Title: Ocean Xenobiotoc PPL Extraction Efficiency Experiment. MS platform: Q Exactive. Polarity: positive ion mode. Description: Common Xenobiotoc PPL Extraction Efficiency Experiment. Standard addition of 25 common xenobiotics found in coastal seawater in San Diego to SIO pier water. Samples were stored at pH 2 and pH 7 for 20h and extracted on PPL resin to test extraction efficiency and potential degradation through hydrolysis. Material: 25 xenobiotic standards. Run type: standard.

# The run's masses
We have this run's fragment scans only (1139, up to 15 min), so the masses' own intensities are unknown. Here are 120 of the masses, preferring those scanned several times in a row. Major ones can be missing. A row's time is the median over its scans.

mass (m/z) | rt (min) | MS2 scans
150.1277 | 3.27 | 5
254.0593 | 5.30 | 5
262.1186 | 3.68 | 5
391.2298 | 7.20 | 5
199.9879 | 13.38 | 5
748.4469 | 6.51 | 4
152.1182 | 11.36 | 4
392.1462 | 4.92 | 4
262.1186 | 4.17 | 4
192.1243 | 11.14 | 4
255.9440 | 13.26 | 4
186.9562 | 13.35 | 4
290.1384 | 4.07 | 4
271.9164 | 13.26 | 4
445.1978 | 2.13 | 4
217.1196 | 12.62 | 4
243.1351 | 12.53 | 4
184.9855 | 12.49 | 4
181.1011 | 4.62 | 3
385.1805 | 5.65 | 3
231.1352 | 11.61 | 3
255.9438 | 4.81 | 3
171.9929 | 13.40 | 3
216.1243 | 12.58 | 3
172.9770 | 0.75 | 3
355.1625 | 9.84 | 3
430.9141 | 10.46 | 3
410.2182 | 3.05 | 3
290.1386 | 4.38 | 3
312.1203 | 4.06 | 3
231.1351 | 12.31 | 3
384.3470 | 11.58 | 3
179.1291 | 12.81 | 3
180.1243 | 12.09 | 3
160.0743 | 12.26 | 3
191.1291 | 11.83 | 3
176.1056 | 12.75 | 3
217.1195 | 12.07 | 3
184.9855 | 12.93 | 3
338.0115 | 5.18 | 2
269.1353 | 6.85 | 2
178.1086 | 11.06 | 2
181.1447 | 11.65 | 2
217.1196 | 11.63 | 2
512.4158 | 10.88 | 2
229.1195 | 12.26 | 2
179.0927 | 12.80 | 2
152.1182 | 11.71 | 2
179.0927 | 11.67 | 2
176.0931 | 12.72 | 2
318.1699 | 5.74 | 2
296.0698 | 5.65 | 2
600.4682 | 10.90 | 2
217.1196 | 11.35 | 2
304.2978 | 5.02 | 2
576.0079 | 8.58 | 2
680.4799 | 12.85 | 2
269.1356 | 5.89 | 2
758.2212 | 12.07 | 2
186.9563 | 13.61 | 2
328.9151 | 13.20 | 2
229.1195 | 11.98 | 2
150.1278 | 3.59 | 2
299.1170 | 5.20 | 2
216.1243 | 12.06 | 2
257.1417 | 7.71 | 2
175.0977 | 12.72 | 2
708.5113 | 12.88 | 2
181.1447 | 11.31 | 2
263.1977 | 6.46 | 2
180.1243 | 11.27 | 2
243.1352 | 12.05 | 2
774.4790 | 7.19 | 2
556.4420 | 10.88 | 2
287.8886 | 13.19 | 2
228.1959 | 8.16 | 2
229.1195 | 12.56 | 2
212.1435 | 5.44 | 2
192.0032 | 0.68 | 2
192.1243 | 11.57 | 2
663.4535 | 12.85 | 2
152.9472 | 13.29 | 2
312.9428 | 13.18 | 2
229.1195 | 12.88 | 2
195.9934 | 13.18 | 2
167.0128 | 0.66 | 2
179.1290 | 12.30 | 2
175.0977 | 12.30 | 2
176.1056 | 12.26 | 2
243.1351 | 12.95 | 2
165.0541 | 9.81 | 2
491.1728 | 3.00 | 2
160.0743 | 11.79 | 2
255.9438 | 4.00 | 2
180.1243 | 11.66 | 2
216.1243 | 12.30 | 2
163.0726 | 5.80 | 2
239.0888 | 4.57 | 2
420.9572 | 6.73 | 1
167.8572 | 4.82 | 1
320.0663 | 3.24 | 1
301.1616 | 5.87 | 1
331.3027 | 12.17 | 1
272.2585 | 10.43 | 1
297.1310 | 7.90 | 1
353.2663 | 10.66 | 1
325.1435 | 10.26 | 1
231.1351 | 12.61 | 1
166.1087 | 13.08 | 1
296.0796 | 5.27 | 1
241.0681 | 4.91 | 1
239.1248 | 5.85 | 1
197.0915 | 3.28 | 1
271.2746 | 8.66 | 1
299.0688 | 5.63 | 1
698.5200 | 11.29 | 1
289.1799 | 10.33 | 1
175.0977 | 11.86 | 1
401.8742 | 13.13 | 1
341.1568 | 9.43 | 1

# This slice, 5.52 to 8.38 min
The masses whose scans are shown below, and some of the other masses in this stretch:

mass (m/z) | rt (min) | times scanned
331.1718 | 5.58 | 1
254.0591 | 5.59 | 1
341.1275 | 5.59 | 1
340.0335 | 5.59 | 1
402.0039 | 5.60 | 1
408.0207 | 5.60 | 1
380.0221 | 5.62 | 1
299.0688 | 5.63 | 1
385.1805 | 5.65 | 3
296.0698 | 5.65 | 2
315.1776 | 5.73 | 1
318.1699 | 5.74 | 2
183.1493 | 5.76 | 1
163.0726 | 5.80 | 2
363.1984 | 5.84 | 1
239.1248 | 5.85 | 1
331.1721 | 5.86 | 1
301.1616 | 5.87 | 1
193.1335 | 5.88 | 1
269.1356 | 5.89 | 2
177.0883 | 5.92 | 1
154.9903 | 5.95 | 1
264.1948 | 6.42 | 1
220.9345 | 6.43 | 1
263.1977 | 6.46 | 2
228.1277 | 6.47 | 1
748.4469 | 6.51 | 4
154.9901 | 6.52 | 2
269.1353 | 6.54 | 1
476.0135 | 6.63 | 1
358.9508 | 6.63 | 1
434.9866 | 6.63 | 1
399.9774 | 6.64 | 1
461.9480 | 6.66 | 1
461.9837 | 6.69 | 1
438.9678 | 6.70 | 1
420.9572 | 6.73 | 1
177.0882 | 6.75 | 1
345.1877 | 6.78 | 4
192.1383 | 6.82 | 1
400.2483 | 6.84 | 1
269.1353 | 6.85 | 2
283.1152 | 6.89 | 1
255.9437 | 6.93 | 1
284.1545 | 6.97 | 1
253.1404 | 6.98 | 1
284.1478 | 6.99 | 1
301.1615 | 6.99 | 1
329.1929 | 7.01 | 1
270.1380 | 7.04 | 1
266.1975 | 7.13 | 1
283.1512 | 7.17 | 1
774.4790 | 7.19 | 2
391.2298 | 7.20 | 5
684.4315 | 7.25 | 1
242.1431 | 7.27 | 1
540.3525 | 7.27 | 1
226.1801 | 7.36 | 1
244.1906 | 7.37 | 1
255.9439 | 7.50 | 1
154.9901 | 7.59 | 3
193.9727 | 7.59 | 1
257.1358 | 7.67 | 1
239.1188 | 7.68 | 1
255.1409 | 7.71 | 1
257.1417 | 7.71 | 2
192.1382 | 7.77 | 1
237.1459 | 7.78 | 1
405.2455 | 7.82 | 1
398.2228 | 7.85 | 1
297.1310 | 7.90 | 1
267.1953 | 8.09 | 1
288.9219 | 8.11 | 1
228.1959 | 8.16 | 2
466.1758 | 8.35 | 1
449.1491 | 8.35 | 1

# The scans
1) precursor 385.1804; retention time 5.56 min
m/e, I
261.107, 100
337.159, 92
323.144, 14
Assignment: Ion formula probably C13H26N6NaO6+. Estimated probability 0.67.
Annotated peaks:
- 337.159 C12H22N6NaO4+ (loss of CH4O2)
- 323.144 C11H20N6NaO4+ (loss of C2H6O2)
- 261.107 C8H18N2NaO6+
Possible structures for C13H26N6O6 [M+Na]+ (probability):
- 32% COCN(COC)c1nc(N(CO)CO)nc(N(COC)COC)n1
- 12% COCN(CO)c1nc(N(CO)COC)nc(N(COC)COC)n1
- 56% none of these

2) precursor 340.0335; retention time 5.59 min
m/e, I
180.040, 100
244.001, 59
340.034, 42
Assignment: Ranked ion formulas (unconfirmed): C13H15N3O2PS2+, score 0.09. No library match.

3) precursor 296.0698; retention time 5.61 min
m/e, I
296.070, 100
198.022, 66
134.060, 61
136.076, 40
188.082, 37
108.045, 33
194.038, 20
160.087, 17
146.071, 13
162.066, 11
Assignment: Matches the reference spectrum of Acetyl-sulfamethoxazole. Formula C12H13N3O4S, ion [M+H]+, structure CC(=O)Nc1ccc(S(=O)(=O)Nc2cc(C)on2)cc1. Isomers are not excluded.
Annotated peaks:
- 296.070 precursor
- 198.022 C8H8NO3S+ (loss of C4H6N2O)
- 194.038 C8H8N3OS+
- 188.082 C10H10N3O+
- 162.066 C8H8N3O+
- 160.087 C9H10N3+
- 146.071 C8H8N3+
- 136.076 C8H10NO+
- 134.060 C8H8NO+
- 108.045 C6H6NO+

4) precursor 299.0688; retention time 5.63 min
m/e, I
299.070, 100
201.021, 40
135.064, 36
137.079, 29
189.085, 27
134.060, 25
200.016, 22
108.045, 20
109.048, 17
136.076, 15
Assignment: Low-mass fragments fit 136.076 C8H10NO+, 108.045 C6H6NO+. Commonly read as 136.076 (tyrosine immonium), though other structures fit. Formula: undetermined. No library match.

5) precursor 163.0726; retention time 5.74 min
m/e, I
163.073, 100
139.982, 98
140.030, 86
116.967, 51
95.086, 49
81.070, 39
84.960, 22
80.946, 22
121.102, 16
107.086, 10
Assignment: Low-mass fragments fit 107.086 C8H11+, 95.086 C7H11+, 81.070 C6H9+. Formula: undetermined. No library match.

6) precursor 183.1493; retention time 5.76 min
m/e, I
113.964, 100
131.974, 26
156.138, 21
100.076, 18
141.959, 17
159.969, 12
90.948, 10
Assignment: Ion formula C10H19N2O+; adduct and structure open. A better scan would help confirm this. Much of the strong signal is not assigned to this ion.

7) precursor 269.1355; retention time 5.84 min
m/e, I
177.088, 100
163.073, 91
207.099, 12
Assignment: Ion formula probably C12H22NaO5+. Another ion of the same compound would help confirm this. Estimated probability 0.56.
Annotated peaks:
- 207.099 C10H16NaO3+ (loss of C2H6O2)
- 177.088 C9H14NaO2+ (loss of C3H8O3)
- 163.073 C8H12NaO2+

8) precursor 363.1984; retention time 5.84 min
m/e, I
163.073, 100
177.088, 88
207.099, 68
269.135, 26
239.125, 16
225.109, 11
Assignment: [M+H]+ of C13H26N6O6; a weak lead is COCN(CO)c1nc(N(CO)COC)nc(N(COC)COC)n1 or something close to it. Estimated probability 0.52.
Annotated peaks:
- 269.135 C10H17N6O3+
- 239.125 C8H19N2O6+
- 225.109 C7H17N2O6+
- 207.099 C7H15N2O5+
Possible structures for C13H26N6O6 [M+H]+ (probability):
- 28% COCN(CO)c1nc(N(CO)COC)nc(N(COC)COC)n1
- 23% COCN(COC)c1nc(N(CO)CO)nc(N(COC)COC)n1
- 49% none of these

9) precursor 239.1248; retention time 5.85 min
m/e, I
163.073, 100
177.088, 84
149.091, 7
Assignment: Ion formula probably C11H20NaO4+. Another ion of the same compound would help confirm this. Estimated probability 0.60.
Annotated peaks:
- 177.088 C9H14NaO2+ (loss of C2H6O2)
- 163.073 C8H12NaO2+ (loss of C3H8O2)

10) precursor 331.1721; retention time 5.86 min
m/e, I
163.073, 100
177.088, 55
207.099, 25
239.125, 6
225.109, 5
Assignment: Ion formula probably C12H23N6O5+. Estimated probability 0.78.
Annotated peaks:
- 239.125 C9H15N6O2+ (loss of C3H8O3)
- 207.099 C7H15N2O5+
Possible structures (probability):
- 8% COCN(COC)c1nc(NC=O)nc(N(COC)COC)n1 as [M+H]+
- 6% COCN(CO)c1nc(N(CO)COC)nc(N(CO)COC)n1 as [M+H-H2O]+
- 3% COCN(CO)c1nc(N(CO)CO)nc(N(COC)COC)n1 as [M+H-H2O]+
- 83% none of these

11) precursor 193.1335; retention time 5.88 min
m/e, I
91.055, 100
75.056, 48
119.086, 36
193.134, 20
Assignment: [M+H]+ of C11H16N2O; best candidate, uncertain: 1-methyl-1-(1-phenylpropan-2-yl)urea, CC(Cc1ccccc1)N(C)C(N)=O. Estimated probability 0.64. Class: Benzene and substituted derivatives.
Annotated peaks:
- 193.134 precursor
- 119.086 C9H11+ (loss of C2H6N2O)
- 91.055 C7H7+
- 75.056 C2H7N2O+
Possible structures for C11H16N2O [M+H]+ (probability):
- 64% 1-methyl-1-(1-phenylpropan-2-yl)urea, CC(Cc1ccccc1)N(C)C(N)=O
- 36% none of these

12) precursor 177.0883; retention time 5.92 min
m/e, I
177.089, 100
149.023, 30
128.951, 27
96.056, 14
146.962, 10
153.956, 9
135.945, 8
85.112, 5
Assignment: Ion formula probably C9H14NaO2+. Another ion of the same compound would help confirm this.

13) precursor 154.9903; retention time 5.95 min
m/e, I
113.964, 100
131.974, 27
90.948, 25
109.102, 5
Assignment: Reads as iron adduct ion (FeC4H7N2O+). Estimated probability 0.92.

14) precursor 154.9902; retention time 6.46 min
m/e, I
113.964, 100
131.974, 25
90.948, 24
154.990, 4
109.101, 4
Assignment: Reads as iron adduct ion (FeC4H7N2O+). Estimated probability 0.92.

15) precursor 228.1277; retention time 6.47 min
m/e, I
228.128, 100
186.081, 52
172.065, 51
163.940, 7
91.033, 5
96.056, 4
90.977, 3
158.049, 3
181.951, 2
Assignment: Ion formula C9H18N5S+; adduct and structure open. Estimated probability 1.00.
Annotated peaks:
- 228.128 precursor
- 186.081 C6H12N5S+ (loss of C3H6)
- 172.065 C5H10N5S+ (loss of C4H8)
- 96.056 C4H6N3+
- 91.033 C2H7N2S+

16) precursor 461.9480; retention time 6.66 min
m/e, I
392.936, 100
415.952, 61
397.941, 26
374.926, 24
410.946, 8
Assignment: Reads as inorganic or metal-containing ion. Estimated probability 0.80.

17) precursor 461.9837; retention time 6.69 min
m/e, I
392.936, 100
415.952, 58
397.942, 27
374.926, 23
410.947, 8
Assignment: Reads as inorganic or metal-containing ion. Estimated probability 0.80.

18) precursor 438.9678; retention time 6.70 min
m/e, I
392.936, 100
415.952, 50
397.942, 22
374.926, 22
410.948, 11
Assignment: Reads as inorganic or metal-containing ion. Estimated probability 0.80.

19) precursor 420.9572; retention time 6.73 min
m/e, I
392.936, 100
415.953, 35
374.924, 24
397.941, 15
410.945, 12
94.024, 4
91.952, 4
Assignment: Reads as inorganic or metal-containing ion. Estimated probability 0.80.

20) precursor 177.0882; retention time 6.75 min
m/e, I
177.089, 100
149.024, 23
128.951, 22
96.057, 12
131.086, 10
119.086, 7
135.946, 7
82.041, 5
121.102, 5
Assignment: Ion formula probably C9H14NaO2+. Another ion of the same compound would help confirm this.

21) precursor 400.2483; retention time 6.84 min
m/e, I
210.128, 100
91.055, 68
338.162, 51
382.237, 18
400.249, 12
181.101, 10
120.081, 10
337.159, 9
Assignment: C24H34NO4+; most likely C24H33NO4 as [M+H]+. No structure assigned. Estimated probability 0.73.
Annotated peaks:
- 400.249 precursor
- 382.237 C24H32NO3+ (loss of H2O)
- 210.128 C15H16N+
- 181.101 C14H13+
- 120.081 C8H10N+
- 91.055 C7H7+

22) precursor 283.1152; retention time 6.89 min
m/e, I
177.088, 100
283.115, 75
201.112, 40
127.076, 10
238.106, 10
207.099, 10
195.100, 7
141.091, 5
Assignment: Ion formula probably C12H20NaO6+. Another ion of the same compound would help confirm this. Estimated probability 0.82.
Annotated peaks:
- 283.115 precursor
- 207.099 C10H16NaO3+ (loss of C2H4O3)
- 201.112 C10H17O4+ (loss of C2H3NaO2)
- 195.100 C9H16NaO3+ (loss of C3H4O3)
- 177.088 C9H14NaO2+
- 141.091 C8H13O2+
- 127.076 C7H11O2+

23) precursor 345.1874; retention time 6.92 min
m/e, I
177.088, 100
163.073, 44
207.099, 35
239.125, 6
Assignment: Formula: undetermined. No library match.

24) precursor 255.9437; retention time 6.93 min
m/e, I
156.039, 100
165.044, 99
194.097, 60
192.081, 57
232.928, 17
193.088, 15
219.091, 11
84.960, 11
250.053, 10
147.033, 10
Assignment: Reads as inorganic or metal-containing ion. A better scan would help confirm this. Estimated probability 0.78.

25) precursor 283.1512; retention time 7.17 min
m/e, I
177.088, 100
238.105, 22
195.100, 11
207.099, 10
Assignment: Formula: undetermined. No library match.

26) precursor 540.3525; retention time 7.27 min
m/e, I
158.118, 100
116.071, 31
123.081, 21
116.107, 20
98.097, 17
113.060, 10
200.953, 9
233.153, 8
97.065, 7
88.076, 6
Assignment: C29H50NO8+; most likely C29H49NO8 as [M+H]+. No structure assigned. Estimated probability 0.86.
Annotated peaks:
- 233.153 C15H21O2+
- 158.118 C8H16NO2+
- 123.081 C8H11O+
- 116.107 C6H14NO+
- 116.071 C5H10NO2+
- 113.060 C6H9O2+
- 98.097 C6H12N+
- 97.065 C6H9O+
- 88.076 C4H10NO+
Possible structures (probability):
- 14% Erythralosamine, CCC1OC(=O)C(C)C(O)C(C)C(OC2OC(C)CC(N(C)C)C2O)C2(C)CC(C)C3(OC1(C)C=C3C)O2 as [M+H]+
- 12% CCC1OC(=O)C(C)C(=O)C(C)C(OC2OC(C)CC(N(C)C)C2O)C(C)CC(C)C(=O)C(C)=CC1(C)O as [M+H]+
- 7% CCC(O)C(C)(O)C1OC(=O)C(C)C(O)C(C)C(OC2OC(C)CC(N(C)C)C2O)C2(C)CC(C)=C(O2)C1C as [M+H-H2O]+
- 67% none of these

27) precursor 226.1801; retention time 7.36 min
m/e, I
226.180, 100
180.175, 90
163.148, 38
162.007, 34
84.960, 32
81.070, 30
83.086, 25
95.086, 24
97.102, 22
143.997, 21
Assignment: Ion formula probably C13H24NO2+. Estimated probability 0.80.
Annotated peaks:
- 226.180 precursor
- 180.175 C12H22N+ (loss of CH2O2)
- 163.148 C12H19+ (loss of CH5NO2)
- 97.102 C7H13+
- 95.086 C7H11+
- 83.086 C6H11+
- 81.070 C6H9+

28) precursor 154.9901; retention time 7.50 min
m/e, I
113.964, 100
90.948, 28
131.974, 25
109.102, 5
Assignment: Reads as iron adduct ion (FeC4H7N2O+). Estimated probability 0.92.

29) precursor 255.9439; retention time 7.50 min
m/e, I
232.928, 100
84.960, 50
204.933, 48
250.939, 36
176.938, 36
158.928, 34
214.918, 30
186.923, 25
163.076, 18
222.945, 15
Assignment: Reads as inorganic or metal-containing ion. Estimated probability 0.80.

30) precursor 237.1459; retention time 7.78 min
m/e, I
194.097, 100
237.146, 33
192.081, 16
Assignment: Ion formula C12H22NaO3+; adduct and structure open. Another ion of the same compound would help confirm this. Much of the strong signal is not assigned to this ion.

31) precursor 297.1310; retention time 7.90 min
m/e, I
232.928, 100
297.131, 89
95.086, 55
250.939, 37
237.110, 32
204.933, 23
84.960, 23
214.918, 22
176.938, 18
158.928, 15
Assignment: C13H22NaO6+; most likely C13H22O6 as [M+Na]+. No structure assigned. Much of the strong signal is not assigned to this ion.

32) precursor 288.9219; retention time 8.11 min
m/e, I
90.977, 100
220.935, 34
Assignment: Reads as inorganic or metal-containing ion. Estimated probability 0.80.

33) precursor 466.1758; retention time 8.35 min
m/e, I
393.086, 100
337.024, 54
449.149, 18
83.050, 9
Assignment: Ion formula probably C19H34NO8P2+. Another ion of the same compound would help confirm this. Estimated probability 0.68.
Annotated peaks:
- 449.149 C19H31O8P2+ (loss of NH3)
- 393.086 C15H23O8P2+ (loss of C4H11N)
- 337.024 C11H15O8P2+
- 83.050 C5H7O+

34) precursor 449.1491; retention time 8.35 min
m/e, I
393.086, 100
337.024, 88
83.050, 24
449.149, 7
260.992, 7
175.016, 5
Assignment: [M+H]+ of C19H30O8P2; best candidate, uncertain: CC(C)(C)c1ccc(OP2(=O)OCC3(COP(=O)(O)OC3)CO2)c(C(C)(C)C)c1. Estimated probability 0.51.
Annotated peaks:
- 449.149 precursor
- 393.086 C15H23O8P2+ (loss of C4H8)
- 337.024 C11H15O8P2+
- 175.016 C6H8O4P+
- 83.050 C5H7O+
Possible structures for C19H30O8P2 [M+H]+ (probability):
- 51% CC(C)(C)c1ccc(OP2(=O)OCC3(COP(=O)(O)OC3)CO2)c(C(C)(C)C)c1
- 49% none of these

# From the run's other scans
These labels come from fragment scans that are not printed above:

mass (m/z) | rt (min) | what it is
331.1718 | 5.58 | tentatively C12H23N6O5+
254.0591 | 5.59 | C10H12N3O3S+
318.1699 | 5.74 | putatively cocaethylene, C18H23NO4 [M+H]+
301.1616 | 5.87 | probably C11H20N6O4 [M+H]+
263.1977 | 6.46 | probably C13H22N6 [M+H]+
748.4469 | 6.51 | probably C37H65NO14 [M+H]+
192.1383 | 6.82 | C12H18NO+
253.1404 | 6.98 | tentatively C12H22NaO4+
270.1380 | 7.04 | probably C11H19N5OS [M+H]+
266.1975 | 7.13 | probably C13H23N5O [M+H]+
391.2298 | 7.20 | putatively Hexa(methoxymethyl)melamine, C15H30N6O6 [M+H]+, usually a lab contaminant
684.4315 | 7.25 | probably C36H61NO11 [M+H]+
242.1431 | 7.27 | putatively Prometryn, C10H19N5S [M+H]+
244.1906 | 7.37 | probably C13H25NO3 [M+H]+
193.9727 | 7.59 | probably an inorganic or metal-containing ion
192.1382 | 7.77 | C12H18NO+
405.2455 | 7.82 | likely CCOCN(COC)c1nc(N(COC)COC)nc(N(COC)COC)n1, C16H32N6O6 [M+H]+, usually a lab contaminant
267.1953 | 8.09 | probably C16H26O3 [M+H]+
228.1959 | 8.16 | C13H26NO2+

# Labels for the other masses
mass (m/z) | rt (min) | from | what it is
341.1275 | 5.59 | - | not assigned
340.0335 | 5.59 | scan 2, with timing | probably [M+2Na-H]+ of the molecule that gives 296.0698 (putatively Acetyl-sulfamethoxazole)
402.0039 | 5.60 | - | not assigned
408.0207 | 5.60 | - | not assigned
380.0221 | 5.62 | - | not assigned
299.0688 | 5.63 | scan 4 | not assigned
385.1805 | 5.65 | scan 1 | tentatively C13H26N6NaO6+
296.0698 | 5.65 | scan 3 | putatively Acetyl-sulfamethoxazole, C12H13N3O4S [M+H]+
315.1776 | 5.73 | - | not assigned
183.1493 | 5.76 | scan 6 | probably C10H19N2O+ (the spectrum may be mixed)
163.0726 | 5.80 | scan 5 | not assigned
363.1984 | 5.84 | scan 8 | tentatively COCN(CO)c1nc(N(CO)COC)nc(N(COC)COC)n1 or an isomer, C13H26N6O6 [M+H]+, usually a lab contaminant
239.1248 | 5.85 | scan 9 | tentatively C11H20NaO4+
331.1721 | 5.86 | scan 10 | tentatively C12H23N6O5+
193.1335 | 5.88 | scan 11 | tentatively 1-methyl-1-(1-phenylpropan-2-yl)urea, C11H16N2O [M+H]+
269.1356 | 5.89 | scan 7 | tentatively C12H22NaO5+
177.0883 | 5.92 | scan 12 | tentatively C9H14NaO2+
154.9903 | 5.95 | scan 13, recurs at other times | probably an iron adduct ion (perhaps background, or a peak's tail)
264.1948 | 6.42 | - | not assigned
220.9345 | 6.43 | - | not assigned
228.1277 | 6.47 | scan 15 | C9H18N5S+
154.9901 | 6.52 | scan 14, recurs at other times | probably an iron adduct ion (perhaps background, or a peak's tail)
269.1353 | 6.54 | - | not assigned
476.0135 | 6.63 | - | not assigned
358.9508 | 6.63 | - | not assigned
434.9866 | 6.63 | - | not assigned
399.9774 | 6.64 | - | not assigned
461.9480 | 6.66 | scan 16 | probably an inorganic or metal-containing ion
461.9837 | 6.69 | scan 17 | probably an inorganic or metal-containing ion
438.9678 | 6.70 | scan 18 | probably an inorganic or metal-containing ion
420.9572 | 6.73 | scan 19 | probably an inorganic or metal-containing ion
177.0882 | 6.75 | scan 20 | tentatively C9H14NaO2+
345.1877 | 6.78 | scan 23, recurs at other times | not assigned (perhaps background, or a peak's tail)
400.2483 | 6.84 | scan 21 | probably C24H33NO4 [M+H]+
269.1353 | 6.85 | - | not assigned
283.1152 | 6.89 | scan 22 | tentatively C12H20NaO6+
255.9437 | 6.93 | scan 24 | probably an inorganic or metal-containing ion
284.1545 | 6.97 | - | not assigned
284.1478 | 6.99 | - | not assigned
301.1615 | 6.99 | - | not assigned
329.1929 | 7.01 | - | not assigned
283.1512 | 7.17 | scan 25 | not assigned
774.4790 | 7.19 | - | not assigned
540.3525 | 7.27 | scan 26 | probably C29H49NO8 [M+H]+
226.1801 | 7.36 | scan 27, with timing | probably [M+H-H2O]+ of the molecule that gives 244.1906 (C13H25NO3)
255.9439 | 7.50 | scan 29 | probably an inorganic or metal-containing ion
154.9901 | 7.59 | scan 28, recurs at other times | probably an iron adduct ion (perhaps background, or a peak's tail)
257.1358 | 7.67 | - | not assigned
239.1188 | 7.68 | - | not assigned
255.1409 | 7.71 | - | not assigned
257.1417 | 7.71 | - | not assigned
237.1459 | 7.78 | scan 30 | probably C12H22NaO3+ (the spectrum may be mixed)
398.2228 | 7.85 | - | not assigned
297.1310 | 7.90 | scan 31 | probably C13H22O6 [M+Na]+ (the spectrum may be mixed)
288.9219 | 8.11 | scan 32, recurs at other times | probably an inorganic or metal-containing ion (perhaps background, or a peak's tail)
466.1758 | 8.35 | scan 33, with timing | probably [M+NH4]+ of the molecule that gives 449.1491 (C19H30O8P2), usually a lab contaminant
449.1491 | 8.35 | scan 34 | tentatively CC(C)(C)c1ccc(OP2(=O)OCC3(COP(=O)(O)OC3)CO2)c(C(C)(C)C)c1, C19H30O8P2 [M+H]+, usually a lab contaminant

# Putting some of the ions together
- At 5.65 min, 2 masses probably come from one molecule, putatively Acetyl-sulfamethoxazole (C12H13N3O4S): 296.0698 [M+H]+ and 340.0335 [M+2Na-H]+.
- At 7.37 min, 2 masses probably come from one molecule, C13H25NO3: 244.1906 [M+H]+ and 226.1801 [M+H-H2O]+.
- At 8.35 min, 2 masses probably come from one molecule, tentatively CC(C)(C)c1ccc(OP2(=O)OCC3(COP(=O)(O)OC3)CO2)c(C(C)(C)C)c1 (C19H30O8P2), usually a lab contaminant: 449.1491 [M+H]+ and 466.1758 [M+NH4]+.